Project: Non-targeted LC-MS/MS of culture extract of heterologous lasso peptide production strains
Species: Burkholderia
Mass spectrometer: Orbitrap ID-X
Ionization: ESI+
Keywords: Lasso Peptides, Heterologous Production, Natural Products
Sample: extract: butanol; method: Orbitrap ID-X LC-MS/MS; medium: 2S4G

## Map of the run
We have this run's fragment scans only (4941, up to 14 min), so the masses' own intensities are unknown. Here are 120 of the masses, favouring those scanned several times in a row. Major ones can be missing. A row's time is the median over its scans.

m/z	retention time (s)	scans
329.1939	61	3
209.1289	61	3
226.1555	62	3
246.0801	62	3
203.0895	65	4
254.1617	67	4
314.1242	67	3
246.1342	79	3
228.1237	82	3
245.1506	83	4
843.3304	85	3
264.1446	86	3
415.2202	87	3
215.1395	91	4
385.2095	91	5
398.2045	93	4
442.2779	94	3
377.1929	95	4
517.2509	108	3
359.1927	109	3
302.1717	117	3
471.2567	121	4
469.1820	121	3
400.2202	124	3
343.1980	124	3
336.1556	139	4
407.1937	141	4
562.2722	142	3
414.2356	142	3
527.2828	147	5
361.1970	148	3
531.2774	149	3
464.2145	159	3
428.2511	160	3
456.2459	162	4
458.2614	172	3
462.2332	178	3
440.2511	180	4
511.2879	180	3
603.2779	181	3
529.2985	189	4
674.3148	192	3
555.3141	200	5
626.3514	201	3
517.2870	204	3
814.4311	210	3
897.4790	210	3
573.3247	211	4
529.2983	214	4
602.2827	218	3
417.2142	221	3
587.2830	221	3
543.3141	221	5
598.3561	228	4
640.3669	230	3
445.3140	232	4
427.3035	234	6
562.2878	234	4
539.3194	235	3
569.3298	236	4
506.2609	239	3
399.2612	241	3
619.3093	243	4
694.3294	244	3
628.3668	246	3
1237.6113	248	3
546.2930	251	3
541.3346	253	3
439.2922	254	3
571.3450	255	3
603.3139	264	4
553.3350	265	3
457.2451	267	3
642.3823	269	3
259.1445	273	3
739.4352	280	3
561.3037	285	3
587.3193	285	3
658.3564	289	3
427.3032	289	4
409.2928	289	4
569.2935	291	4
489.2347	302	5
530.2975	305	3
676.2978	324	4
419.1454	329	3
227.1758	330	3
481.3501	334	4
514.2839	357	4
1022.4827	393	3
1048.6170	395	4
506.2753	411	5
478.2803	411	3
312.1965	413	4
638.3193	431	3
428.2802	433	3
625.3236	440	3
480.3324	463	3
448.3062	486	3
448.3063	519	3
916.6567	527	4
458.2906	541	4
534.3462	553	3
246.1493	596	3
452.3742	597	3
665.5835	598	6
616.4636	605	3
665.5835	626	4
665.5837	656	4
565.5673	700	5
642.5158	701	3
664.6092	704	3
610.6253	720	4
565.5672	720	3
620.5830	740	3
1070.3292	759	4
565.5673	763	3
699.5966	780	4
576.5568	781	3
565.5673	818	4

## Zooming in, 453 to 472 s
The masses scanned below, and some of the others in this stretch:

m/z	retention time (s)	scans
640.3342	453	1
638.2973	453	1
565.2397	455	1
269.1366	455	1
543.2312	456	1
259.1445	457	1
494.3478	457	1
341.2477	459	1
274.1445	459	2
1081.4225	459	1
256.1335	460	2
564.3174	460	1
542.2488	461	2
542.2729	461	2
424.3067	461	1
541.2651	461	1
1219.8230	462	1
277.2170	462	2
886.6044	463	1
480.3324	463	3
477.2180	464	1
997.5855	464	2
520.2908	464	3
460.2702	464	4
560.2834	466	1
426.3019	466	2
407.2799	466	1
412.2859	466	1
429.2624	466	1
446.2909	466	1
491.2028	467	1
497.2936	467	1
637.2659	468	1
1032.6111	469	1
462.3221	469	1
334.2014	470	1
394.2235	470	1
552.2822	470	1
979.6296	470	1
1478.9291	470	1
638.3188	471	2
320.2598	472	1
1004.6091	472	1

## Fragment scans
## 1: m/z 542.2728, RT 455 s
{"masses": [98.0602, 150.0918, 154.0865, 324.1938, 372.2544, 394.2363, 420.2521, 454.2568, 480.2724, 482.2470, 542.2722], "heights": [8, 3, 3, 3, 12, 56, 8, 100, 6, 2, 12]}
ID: [M+Na]+ of C28H41NO8; a weak lead is Thailanstatin D, CC(=O)OC(C)C=CC(=O)NC1CC(C)C(CC=C(C)C=CC2CC3(CO3)CC(CC(=O)O)O2)OC1C or something close to it. Confidence 0.50.
Peak assignments:
542.2722 C28H41NNaO8+ precursor
480.2724 C27H39NNaO5+ (loss of CH2O3)
454.2568 C25H37NNaO5+ (loss of C3H4O3)
394.2363 C23H33NNaO3+
372.2544 C23H34NO3+
98.0602 C5H8NO+
Ranked candidates for C28H41NO8 [M+Na]+:
Thailanstatin D, CC(=O)OC(C)C=CC(=O)NC1CC(C)C(CC=C(C)C=CC2CC3(CO3)CC(CC(=O)O)O2)OC1C (0.23)
Spliceostatin D, C=C1CC(CC(=O)O)OC(C=CC(C)=CCC2OC(C)C(NC(=O)C=CC(C)OC(C)=O)CC2C)C1O (0.06)
not listed (0.71)

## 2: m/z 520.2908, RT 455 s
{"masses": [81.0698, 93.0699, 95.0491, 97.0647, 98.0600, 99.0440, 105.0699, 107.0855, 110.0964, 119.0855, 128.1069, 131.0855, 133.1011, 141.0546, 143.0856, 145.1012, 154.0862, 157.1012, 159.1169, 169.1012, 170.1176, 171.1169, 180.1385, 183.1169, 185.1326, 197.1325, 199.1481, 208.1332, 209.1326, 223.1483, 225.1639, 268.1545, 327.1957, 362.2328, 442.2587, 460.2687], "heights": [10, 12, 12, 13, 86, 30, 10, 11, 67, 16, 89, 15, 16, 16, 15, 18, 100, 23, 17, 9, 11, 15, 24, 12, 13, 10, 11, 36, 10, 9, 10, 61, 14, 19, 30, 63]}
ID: Elutes with scan 1, and the two masses fit one molecule, C28H41NO8, as [M+Na]+ there and [M+H]+ here. That would make the ion C28H42NO8+.
Peak assignments:
460.2687 C26H38NO6+ (loss of C2H4O2)
442.2587 C26H36NO5+ (loss of C2H6O3)
362.2328 C21H32NO4+
327.1957 C21H27O3+
268.1545 C14H22NO4+
225.1639 C17H21+
223.1483 C17H19+
209.1326 C16H17+
208.1332 C12H18NO2+
199.1481 C15H19+
197.1325 C15H17+
185.1326 C14H17+
183.1169 C14H15+
180.1385 C11H18NO+
171.1169 C13H15+
170.1176 C9H16NO2+
169.1012 C13H13+
159.1169 C12H15+
157.1012 C12H13+
154.0862 C8H12NO2+
145.1012 C11H13+
143.0856 C11H11+
141.0546 C7H9O3+
133.1011 C10H13+
131.0855 C10H11+
128.1069 C7H14NO+
119.0855 C9H11+
110.0964 C7H12N+
107.0855 C8H11+
105.0699 C8H9+
99.0440 C5H7O2+
98.0600 C5H8NO+
97.0647 C6H9O+
95.0491 C6H7O+
93.0699 C7H9+
81.0698 C6H9+
Ranked candidates:
Thailanstatin D, CC(=O)OC(C)C=CC(=O)NC1CC(C)C(CC=C(C)C=CC2CC3(CO3)CC(CC(=O)O)O2)OC1C as [M+H]+ (0.20)
CC(=O)OC(C)C=CC(=O)NC1CC(C)C(CC=C(C)C=CC2OC(CC(=O)O)CC(CO)C2O)OC1C as [M+H-H2O]+ (0.04)
CC(=O)OC(C)C=CC(=O)NC1CC(C)C(CC=C(C)C=CC2OC(CC=O)CC3(CO3)C2O)OC1C as [M+H]+ (0.04)
not listed (0.72)

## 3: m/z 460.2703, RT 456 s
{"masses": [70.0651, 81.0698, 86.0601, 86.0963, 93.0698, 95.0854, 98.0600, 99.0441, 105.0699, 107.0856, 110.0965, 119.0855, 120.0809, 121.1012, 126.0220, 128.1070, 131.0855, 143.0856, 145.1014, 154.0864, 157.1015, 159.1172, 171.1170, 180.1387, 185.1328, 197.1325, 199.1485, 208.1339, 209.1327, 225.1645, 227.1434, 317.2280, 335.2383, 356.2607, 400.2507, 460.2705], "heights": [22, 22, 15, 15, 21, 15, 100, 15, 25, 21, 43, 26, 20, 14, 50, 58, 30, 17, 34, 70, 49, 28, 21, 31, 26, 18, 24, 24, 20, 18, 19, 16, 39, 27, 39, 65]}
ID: Ion formula C26H38NO6+; adduct and structure open. Confidence 1.00.
Peak assignments:
460.2705 C26H38NO6+ precursor
335.2383 C24H31O+
227.1434 C16H19O+
225.1645 C17H21+
209.1327 C16H17+
208.1339 C12H18NO2+
199.1485 C15H19+
197.1325 C15H17+
185.1328 C14H17+
180.1387 C11H18NO+
171.1170 C13H15+
159.1172 C12H15+
157.1015 C12H13+
154.0864 C8H12NO2+
145.1014 C11H13+
143.0856 C11H11+
131.0855 C10H11+
128.1070 C7H14NO+
121.1012 C9H13+
120.0809 C8H10N+
119.0855 C9H11+
110.0965 C7H12N+
107.0856 C8H11+
105.0699 C8H9+
99.0441 C5H7O2+
98.0600 C5H8NO+
95.0854 C7H11+
93.0698 C7H9+
86.0963 C5H12N+
86.0601 C4H8NO+
81.0698 C6H9+
70.0651 C4H8N+
Ranked candidates:
CC(=O)OC(C)C=CC(=O)NC1CC(C)C(CC=C(C)C=CC2OCCC3(CO3)C2O)OC1C as [M+H-H2O]+ (0.18)
Spliceostatin E, CC(=O)OC(C)C=CC(=O)NC1CC(C)C(CC=C(C)C=CC2CC(C)=CC(=O)O2)OC1C as [M+H]+ (0.13)
not listed (0.69)

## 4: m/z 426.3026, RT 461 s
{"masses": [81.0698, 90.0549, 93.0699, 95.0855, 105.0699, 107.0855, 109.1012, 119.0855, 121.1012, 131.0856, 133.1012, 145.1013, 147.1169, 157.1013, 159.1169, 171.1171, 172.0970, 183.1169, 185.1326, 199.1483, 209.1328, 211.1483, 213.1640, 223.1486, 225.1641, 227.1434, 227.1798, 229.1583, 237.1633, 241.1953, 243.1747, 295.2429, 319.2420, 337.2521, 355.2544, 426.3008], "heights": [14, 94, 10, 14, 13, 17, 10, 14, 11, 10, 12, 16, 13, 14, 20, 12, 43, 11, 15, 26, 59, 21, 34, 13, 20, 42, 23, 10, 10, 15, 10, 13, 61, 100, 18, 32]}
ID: Level 3: related to the [M+H-2H2O]+ ion of Alanine conjugated chenodeoxycholic acid, CC(NC(=O)CCC(C)C1CCC2C3C(O)CC4CC(O)CCC4(C)C3CCC12C)C(=O)O, with -H2 (-2.0157 Da). Ion formula C27H40NO3+. The link is tentative.
Peak assignments:
426.3008 C27H40NO3+ precursor
337.2521 C24H33O+ (loss of C3H7NO2)
319.2420 C24H31+
241.1953 C18H25+
237.1633 C18H21+
229.1583 C16H21O+
227.1798 C17H23+
227.1434 C16H19O+
225.1641 C17H21+
213.1640 C16H21+
211.1483 C16H19+
209.1328 C16H17+
199.1483 C15H19+
185.1326 C14H17+
183.1169 C14H15+
172.0970 C8H14NO3+
171.1171 C13H15+
159.1169 C12H15+
157.1013 C12H13+
147.1169 C11H15+
145.1013 C11H13+
133.1012 C10H13+
131.0856 C10H11+
121.1012 C9H13+
119.0855 C9H11+
109.1012 C8H13+
107.0855 C8H11+
105.0699 C8H9+
95.0855 C7H11+
93.0699 C7H9+
90.0549 C3H8NO2+
81.0698 C6H9+

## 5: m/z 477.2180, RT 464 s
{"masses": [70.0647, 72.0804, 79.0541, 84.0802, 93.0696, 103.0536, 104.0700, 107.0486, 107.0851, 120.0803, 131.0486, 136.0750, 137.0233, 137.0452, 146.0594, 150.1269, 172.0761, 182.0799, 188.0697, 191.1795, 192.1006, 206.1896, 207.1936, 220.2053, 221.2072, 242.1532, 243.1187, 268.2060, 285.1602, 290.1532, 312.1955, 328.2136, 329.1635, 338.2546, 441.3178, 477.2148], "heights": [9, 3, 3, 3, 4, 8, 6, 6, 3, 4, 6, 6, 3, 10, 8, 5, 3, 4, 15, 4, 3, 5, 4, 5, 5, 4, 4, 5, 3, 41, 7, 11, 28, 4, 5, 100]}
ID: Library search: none. No confident formula. Small ions: 120.0803 C8H10N+, 107.0851 C8H11+, 93.0696 C7H9+, 84.0802 C5H10N+, 79.0541 C6H7+, 72.0804 C4H10N+, 70.0647 C4H8N+. Often a marker: 70.0647 (proline immonium); isomers are possible.

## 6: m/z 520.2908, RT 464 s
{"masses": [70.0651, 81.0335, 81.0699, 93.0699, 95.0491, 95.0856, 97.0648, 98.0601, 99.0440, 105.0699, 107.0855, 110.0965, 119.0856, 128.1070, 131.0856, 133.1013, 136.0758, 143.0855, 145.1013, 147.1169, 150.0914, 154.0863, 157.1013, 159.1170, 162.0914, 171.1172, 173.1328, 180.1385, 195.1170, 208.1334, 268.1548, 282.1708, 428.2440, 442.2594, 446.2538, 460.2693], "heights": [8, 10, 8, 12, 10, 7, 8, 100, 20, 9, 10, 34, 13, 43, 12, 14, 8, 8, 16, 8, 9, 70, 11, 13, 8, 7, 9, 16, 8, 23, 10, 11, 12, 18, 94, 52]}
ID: Appears at about the same time as scan 1, and together they fit one molecule, C28H41NO8, as [M+Na]+ there and [M+H]+ here. The ion is then C28H42NO8+.
Peak assignments:
460.2693 C26H38NO6+ (loss of C2H4O2)
446.2538 C25H36NO6+ (loss of C3H6O2)
442.2594 C26H36NO5+ (loss of C2H6O3)
428.2440 C25H34NO5+ (loss of C3H8O3)
282.1708 C15H24NO4+
268.1548 C14H22NO4+
208.1334 C12H18NO2+
195.1170 C15H15+
180.1385 C11H18NO+
173.1328 C13H17+
171.1172 C13H15+
162.0914 C10H12NO+
159.1170 C12H15+
157.1013 C12H13+
154.0863 C8H12NO2+
150.0914 C9H12NO+
147.1169 C11H15+
145.1013 C11H13+
143.0855 C11H11+
136.0758 C8H10NO+
133.1013 C10H13+
131.0856 C10H11+
128.1070 C7H14NO+
119.0856 C9H11+
110.0965 C7H12N+
107.0855 C8H11+
105.0699 C8H9+
99.0440 C5H7O2+
98.0601 C5H8NO+
97.0648 C6H9O+
95.0856 C7H11+
95.0491 C6H7O+
93.0699 C7H9+
81.0699 C6H9+
81.0335 C5H5O+
70.0651 C4H8N+
Ranked candidates:
Thailanstatin D, CC(=O)OC(C)C=CC(=O)NC1CC(C)C(CC=C(C)C=CC2CC3(CO3)CC(CC(=O)O)O2)OC1C as [M+H]+ (0.20)
CC(=O)OC(C)C=CC(=O)NC1CC(C)C(CC=C(C)C=CC2OC(CC(=O)O)CC(CO)C2O)OC1C as [M+H-H2O]+ (0.04)
CC(=O)OC(C)C=CC(=O)NC1CC(C)C(CC=C(C)C=CC2OC(CC=O)CC3(CO3)C2O)OC1C as [M+H]+ (0.04)
not listed (0.72)

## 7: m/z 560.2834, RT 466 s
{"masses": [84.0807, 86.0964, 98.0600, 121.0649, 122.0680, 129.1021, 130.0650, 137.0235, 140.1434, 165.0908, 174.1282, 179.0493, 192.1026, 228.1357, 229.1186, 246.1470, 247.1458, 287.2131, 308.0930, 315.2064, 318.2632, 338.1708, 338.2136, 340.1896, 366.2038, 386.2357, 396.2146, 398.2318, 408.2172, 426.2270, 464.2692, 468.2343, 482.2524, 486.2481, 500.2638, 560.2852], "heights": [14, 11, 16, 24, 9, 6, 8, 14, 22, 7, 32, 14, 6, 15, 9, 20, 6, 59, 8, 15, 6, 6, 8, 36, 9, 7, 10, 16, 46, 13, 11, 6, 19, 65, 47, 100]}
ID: Tentative composition C28H43NNaO9+. Confidence 0.61.
Peak assignments:
560.2852 C28H43NNaO9+ precursor
468.2343 C25H35NNaO6+ (loss of C3H8O3)
408.2172 C25H30NO4+
396.2146 C22H31NNaO4+
366.2038 C21H29NNaO3+
340.1896 C19H27NNaO3+
318.2632 C17H36NO4+
308.0930 C18H14NO4+
246.1470 C13H21NNaO2+
228.1357 C13H19NNaO+
192.1026 C11H14NO2+
179.0493 C13H7O+
174.1282 C12H16N+
165.0908 C10H13O2+
140.1434 C9H18N+
137.0235 C7H5O3+
130.0650 C9H8N+
121.0649 C8H9O+
98.0600 C5H8NO+
86.0964 C5H12N+
84.0807 C5H10N+

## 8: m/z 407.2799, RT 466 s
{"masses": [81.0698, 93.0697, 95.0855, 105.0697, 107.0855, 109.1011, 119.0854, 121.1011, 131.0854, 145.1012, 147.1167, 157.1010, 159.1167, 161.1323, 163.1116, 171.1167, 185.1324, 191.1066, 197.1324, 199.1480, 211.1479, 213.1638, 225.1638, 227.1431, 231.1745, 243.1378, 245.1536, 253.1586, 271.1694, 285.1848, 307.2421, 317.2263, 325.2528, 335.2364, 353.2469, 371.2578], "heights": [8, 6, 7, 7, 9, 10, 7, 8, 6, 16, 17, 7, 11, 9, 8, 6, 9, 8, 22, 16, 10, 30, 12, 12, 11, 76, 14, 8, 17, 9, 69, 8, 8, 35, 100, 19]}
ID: 3-alpha-7-beta-12-keto, C24H38O5, [M+H]+, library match (level 2). SMILES CC(CCC(=O)O)C1CCC2C3C(O)CC4CC(O)CCC4(C)C3CC(=O)C12C. Belongs to Steroids and steroid derivatives.
Peak assignments:
371.2578 C24H35O3+ (loss of 2 H2O)
353.2469 C24H33O2+ (loss of 3 H2O)
335.2364 C24H31O+
325.2528 C23H33O+
317.2263 C24H29+
307.2421 C23H31+
245.1536 C16H21O2+
231.1745 C16H23O+
213.1638 C16H21+
211.1479 C16H19+
199.1480 C15H19+
197.1324 C15H17+
191.1066 C12H15O2+
185.1324 C14H17+
171.1167 C13H15+
163.1116 C11H15O+
161.1323 C12H17+
159.1167 C12H15+
157.1010 C12H13+
147.1167 C11H15+
145.1012 C11H13+
131.0854 C10H11+
121.1011 C9H13+
119.0854 C9H11+
109.1011 C8H13+
107.0855 C8H11+
105.0697 C8H9+
95.0855 C7H11+
93.0697 C7H9+
81.0698 C6H9+

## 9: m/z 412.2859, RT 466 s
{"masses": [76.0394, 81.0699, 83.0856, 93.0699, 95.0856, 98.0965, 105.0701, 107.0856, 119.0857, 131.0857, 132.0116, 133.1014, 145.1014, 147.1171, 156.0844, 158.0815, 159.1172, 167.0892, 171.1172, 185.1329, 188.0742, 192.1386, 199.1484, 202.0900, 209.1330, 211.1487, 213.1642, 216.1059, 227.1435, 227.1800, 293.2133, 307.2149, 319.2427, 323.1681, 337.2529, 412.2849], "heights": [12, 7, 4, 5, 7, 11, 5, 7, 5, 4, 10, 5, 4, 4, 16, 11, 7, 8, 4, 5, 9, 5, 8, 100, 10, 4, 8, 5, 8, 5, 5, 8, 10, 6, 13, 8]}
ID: Tentative composition C26H38NO3+. This ion alone may not settle the call. Some main peaks are unassigned, so the spectrum may be mixed.

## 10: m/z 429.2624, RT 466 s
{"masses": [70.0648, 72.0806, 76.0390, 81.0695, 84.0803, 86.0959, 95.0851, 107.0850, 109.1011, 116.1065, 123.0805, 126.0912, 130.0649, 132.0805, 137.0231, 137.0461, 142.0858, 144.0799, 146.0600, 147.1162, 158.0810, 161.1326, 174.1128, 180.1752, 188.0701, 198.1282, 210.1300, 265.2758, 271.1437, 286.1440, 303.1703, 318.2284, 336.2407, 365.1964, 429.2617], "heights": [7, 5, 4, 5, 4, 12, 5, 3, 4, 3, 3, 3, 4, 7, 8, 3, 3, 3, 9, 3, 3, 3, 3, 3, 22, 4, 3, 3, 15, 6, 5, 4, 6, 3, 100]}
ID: Comes out with scan 8, and the two masses fit one molecule, C24H38O5, as [M+H]+ there and [M+Na]+ here. Going by this scan only: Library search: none. No confident formula. Small ions: 174.1128 C8H16NO3+, 161.1326 C12H17+, 158.0810 C7H12NO3+, 137.0461 C5H5N4O+, 132.0805 C9H10N+, 130.0649 C9H8N+, 126.0912 C7H12NO+, 123.0805 C8H11O+, 109.1011 C8H13+, 107.0850 C8H11+, 95.0851 C7H11+, 86.0959 C5H12N+, 84.0803 C5H10N+, 81.0695 C6H9+, 76.0390 C2H6NO2+, 72.0806 C4H10N+, 70.0648 C4H8N+. Often a marker: 130.0649 (indole methylene), 86.0959 (leucine or isoleucine immonium), 84.0803 (lysine or pipecolate immonium); isomers are possible.

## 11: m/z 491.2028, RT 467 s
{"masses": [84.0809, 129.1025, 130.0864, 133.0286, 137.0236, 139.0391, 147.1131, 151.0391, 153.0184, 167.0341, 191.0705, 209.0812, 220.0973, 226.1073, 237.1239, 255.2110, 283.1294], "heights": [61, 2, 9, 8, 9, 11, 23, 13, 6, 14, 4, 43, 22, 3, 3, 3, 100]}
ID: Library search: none. Tentative formulas, best first: C24H31N2O9+ 0.54. Under C24H31N2O9+: assigned product ions: 283.1294 C13H19N2O5+, 220.0973 C12H14NO3+, 209.0812 C11H13O4+, 167.0341 C8H7O4+, 153.0184 C7H5O4+, 151.0391 C8H7O3+, 147.1131 C6H15N2O2+, 139.0391 C7H7O3+, 137.0236 C7H5O3+, 133.0286 C8H5O2+, 130.0864 C6H12NO2+, 84.0809 C5H10N+.

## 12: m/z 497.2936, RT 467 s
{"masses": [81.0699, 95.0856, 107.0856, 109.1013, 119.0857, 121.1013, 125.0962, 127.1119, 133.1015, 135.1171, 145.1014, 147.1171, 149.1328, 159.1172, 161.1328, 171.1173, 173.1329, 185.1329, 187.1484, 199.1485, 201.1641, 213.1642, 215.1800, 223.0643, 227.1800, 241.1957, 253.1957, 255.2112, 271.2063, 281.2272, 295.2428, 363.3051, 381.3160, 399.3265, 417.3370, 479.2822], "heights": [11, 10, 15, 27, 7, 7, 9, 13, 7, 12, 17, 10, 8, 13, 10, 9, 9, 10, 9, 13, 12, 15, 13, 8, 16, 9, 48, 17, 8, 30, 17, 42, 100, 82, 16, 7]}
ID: Ion formula C27H45O6S+; adduct and structure open. Confidence 1.00. Likely class: Steroids and steroid derivatives.
Peak assignments:
479.2822 C27H43O5S+ (loss of H2O)
417.3370 C27H45O3+ (loss of SO3)
399.3265 C27H43O2+ (loss of H2O4S)
295.2428 C22H31+
281.2272 C21H29+
271.2063 C19H27O+
255.2112 C19H27+
253.1957 C19H25+
241.1957 C18H25+
227.1800 C17H23+
223.0643 C8H15O5S+
215.1800 C16H23+
213.1642 C16H21+
201.1641 C15H21+
199.1485 C15H19+
187.1484 C14H19+
185.1329 C14H17+
173.1329 C13H17+
171.1173 C13H15+
161.1328 C12H17+
159.1172 C12H15+
149.1328 C11H17+
147.1171 C11H15+
145.1014 C11H13+
135.1171 C10H15+
133.1015 C10H13+
127.1119 C8H15O+
125.0962 C8H13O+
121.1013 C9H13+
119.0857 C9H11+
109.1013 C8H13+
107.0856 C8H11+
95.0856 C7H11+
81.0699 C6H9+

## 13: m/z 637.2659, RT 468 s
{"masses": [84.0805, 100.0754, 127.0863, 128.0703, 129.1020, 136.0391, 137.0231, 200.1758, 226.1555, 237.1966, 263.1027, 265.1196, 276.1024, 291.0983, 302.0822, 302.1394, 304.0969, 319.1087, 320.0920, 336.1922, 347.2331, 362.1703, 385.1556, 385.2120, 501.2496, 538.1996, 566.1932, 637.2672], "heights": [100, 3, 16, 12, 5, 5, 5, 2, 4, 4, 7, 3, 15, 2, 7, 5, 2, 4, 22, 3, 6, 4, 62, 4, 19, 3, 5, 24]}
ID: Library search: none. No confident formula. Small ions: 128.0703 C6H10NO2+, 127.0863 C6H11N2O+, 84.0805 C5H10N+. Often a marker: 84.0805 (lysine or pipecolate immonium); isomers are possible.

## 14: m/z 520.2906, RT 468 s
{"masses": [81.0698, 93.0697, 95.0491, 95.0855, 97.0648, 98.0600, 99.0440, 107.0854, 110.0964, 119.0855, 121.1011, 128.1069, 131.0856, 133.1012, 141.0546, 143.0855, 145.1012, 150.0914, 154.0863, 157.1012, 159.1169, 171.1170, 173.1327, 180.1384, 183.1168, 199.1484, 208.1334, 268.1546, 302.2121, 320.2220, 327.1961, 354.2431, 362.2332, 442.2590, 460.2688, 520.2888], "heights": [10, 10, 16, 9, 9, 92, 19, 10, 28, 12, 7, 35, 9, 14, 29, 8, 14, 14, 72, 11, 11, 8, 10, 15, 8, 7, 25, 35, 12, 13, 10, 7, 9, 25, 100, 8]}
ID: This mass peaks at the same time as that of scan 1, and the two masses fit one molecule, C28H41NO8, as [M+Na]+ there and [M+H]+ here. The ion is then C28H42NO8+.
Peak assignments:
520.2888 C28H42NO8+ precursor
460.2688 C26H38NO6+ (loss of C2H4O2)
442.2590 C26H36NO5+ (loss of C2H6O3)
362.2332 C21H32NO4+
354.2431 C23H32NO2+
327.1961 C21H27O3+
320.2220 C19H30NO3+
302.2121 C19H28NO2+
268.1546 C14H22NO4+
208.1334 C12H18NO2+
199.1484 C15H19+
183.1168 C14H15+
180.1384 C11H18NO+
173.1327 C13H17+
171.1170 C13H15+
159.1169 C12H15+
157.1012 C12H13+
154.0863 C8H12NO2+
150.0914 C9H12NO+
145.1012 C11H13+
143.0855 C11H11+
141.0546 C7H9O3+
133.1012 C10H13+
131.0856 C10H11+
128.1069 C7H14NO+
121.1011 C9H13+
119.0855 C9H11+
110.0964 C7H12N+
107.0854 C8H11+
99.0440 C5H7O2+
98.0600 C5H8NO+
97.0648 C6H9O+
95.0855 C7H11+
95.0491 C6H7O+
93.0697 C7H9+
81.0698 C6H9+
Ranked candidates:
Thailanstatin D, CC(=O)OC(C)C=CC(=O)NC1CC(C)C(CC=C(C)C=CC2CC3(CO3)CC(CC(=O)O)O2)OC1C as [M+H]+ (0.20)
CC(=O)OC(C)C=CC(=O)NC1CC(C)C(CC=C(C)C=CC2OC(CC(=O)O)CC(CO)C2O)OC1C as [M+H-H2O]+ (0.04)
CC(=O)OC(C)C=CC(=O)NC1CC(C)C(CC=C(C)C=CC2OC(CC=O)CC3(CO3)C2O)OC1C as [M+H]+ (0.04)
not listed (0.72)

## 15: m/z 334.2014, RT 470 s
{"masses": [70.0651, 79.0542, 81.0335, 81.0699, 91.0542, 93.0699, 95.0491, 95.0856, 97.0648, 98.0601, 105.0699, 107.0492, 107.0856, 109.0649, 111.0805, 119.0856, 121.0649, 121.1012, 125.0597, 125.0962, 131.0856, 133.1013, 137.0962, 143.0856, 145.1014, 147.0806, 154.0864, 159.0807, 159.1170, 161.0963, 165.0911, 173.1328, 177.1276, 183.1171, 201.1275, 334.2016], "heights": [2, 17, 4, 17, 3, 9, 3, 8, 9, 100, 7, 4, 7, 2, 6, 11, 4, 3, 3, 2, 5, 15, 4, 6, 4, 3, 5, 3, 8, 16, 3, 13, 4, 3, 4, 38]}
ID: Likely formula C19H27NO4 ([M+H]+, ion C19H28NO4+). Confidence 0.77.
Peak assignments:
334.2016 C19H28NO4+ precursor
173.1328 C13H17+
161.0963 C11H13O+
159.1170 C12H15+
154.0864 C8H12NO2+
143.0856 C11H11+
137.0962 C9H13O+
133.1013 C10H13+
131.0856 C10H11+
121.0649 C8H9O+
119.0856 C9H11+
111.0805 C7H11O+
107.0856 C8H11+
107.0492 C7H7O+
105.0699 C8H9+
98.0601 C5H8NO+
97.0648 C6H9O+
95.0856 C7H11+
93.0699 C7H9+
81.0699 C6H9+
79.0542 C6H7+

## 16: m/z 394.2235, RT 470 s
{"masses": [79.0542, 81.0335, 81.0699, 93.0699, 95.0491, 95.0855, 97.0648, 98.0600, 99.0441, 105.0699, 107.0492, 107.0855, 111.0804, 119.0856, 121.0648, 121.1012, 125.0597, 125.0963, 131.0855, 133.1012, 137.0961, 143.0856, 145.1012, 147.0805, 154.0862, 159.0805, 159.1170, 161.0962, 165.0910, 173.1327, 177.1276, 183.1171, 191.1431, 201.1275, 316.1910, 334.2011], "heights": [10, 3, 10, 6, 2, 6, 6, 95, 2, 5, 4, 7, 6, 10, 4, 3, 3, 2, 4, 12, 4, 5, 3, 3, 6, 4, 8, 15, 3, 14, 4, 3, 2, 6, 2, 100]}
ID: Likely Spliceostatin G, CC(=O)OC(C)C=CC(=O)NC1CC(C)C(CC=C(C)C=CC(=O)O)OC1C (C21H31NO6, [M+H]+). Confidence 0.72.
Peak assignments:
334.2011 C19H28NO4+ (*C(C)C=CC(=O)NC1CC(C)C(CC=C(C)C=CC(=O)O)OC1C)
201.1275 C14H17O+
173.1327 C13H17+
161.0962 C11H13O+
159.1170 C12H15+
154.0862 C8H12NO2+
143.0856 C11H11+
137.0961 C9H13O+
133.1012 C10H13+
131.0855 C10H11+
119.0856 C9H11+
111.0804 C7H11O+
107.0855 C8H11+
105.0699 C8H9+
98.0600 C5H8NO+
97.0648 C6H9O+
95.0855 C7H11+
93.0699 C7H9+
81.0699 C6H9+
79.0542 C6H7+
Ranked candidates for C21H31NO6 [M+H]+:
Spliceostatin G, CC(=O)OC(C)C=CC(=O)NC1CC(C)C(CC=C(C)C=CC(=O)O)OC1C (0.72)
not listed (0.28)

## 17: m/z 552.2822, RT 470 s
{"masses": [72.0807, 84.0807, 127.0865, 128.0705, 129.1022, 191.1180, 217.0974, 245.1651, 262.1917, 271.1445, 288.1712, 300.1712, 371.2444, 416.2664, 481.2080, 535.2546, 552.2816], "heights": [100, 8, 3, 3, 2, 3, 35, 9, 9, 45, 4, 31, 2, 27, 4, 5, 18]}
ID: Likely formula C29H37N5O6 ([M+H]+, ion C29H38N5O6+). Confidence 0.78.
Peak assignments:
552.2816 C29H38N5O6+ precursor
535.2546 C29H35N4O6+ (loss of NH3)
416.2664 C22H34N5O3+
300.1712 C17H22N3O2+
271.1445 C16H19N2O2+
262.1917 C15H24N3O+
245.1651 C15H21N2O+
217.0974 C12H13N2O2+
84.0807 C5H10N+
72.0807 C4H10N+

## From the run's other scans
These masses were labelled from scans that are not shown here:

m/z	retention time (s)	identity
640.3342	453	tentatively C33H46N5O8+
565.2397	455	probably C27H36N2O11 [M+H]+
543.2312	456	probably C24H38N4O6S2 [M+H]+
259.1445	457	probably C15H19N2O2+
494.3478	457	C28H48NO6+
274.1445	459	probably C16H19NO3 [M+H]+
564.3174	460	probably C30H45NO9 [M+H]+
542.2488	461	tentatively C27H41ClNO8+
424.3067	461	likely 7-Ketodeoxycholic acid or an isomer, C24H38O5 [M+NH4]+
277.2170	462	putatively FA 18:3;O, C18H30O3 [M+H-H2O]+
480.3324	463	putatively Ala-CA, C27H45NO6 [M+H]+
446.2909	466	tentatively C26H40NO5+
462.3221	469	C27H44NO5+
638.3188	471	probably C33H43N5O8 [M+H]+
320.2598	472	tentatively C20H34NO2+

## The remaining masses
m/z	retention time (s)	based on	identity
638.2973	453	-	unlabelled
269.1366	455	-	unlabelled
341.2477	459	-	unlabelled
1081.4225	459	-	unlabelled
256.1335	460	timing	probably [M+H-H2O]+ of the molecule that gives 274.1445 (C16H19NO3)
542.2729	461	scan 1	tentatively Thailanstatin D or an isomer, C28H41NO8 [M+Na]+
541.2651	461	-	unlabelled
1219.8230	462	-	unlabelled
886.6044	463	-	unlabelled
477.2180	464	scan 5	unlabelled
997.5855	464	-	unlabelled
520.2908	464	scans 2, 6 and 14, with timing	probably [M+H]+ of the molecule that gives 542.2729 (tentatively Thailanstatin D or an isomer)
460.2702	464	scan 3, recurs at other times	C26H38NO6+ (perhaps background, or a peak's tail)
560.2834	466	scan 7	tentatively C28H43NNaO9+
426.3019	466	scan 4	C27H40NO3+
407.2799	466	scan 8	putatively 3-alpha-7-beta-12-keto, C24H38O5 [M+H]+
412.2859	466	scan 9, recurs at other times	tentatively C26H38NO3+ (the spectrum may be mixed) (perhaps background, or a peak's tail)
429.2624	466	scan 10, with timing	probably [M+Na]+ of the molecule that gives 407.2799 (putatively 3-alpha-7-beta-12-keto)
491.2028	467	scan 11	unlabelled
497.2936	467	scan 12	C27H45O6S+
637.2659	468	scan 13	unlabelled
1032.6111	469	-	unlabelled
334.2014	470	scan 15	probably C19H27NO4 [M+H]+
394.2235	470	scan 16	likely Spliceostatin G, C21H31NO6 [M+H]+
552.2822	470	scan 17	probably C29H37N5O6 [M+H]+
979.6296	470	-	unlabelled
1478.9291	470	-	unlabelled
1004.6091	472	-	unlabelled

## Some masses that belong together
- At 459 s, 2 masses probably come from one molecule, C16H19NO3: 274.1445 [M+H]+ and 256.1335 [M+H-H2O]+.
- At 461 s, 2 masses probably come from one molecule, tentatively Thailanstatin D or an isomer (C28H41NO8): 542.2729 [M+Na]+ and 520.2908 [M+H]+.
- At 466 s, 2 masses probably come from one molecule, putatively 3-alpha-7-beta-12-keto (C24H38O5): 407.2799 [M+H]+ and 429.2624 [M+Na]+.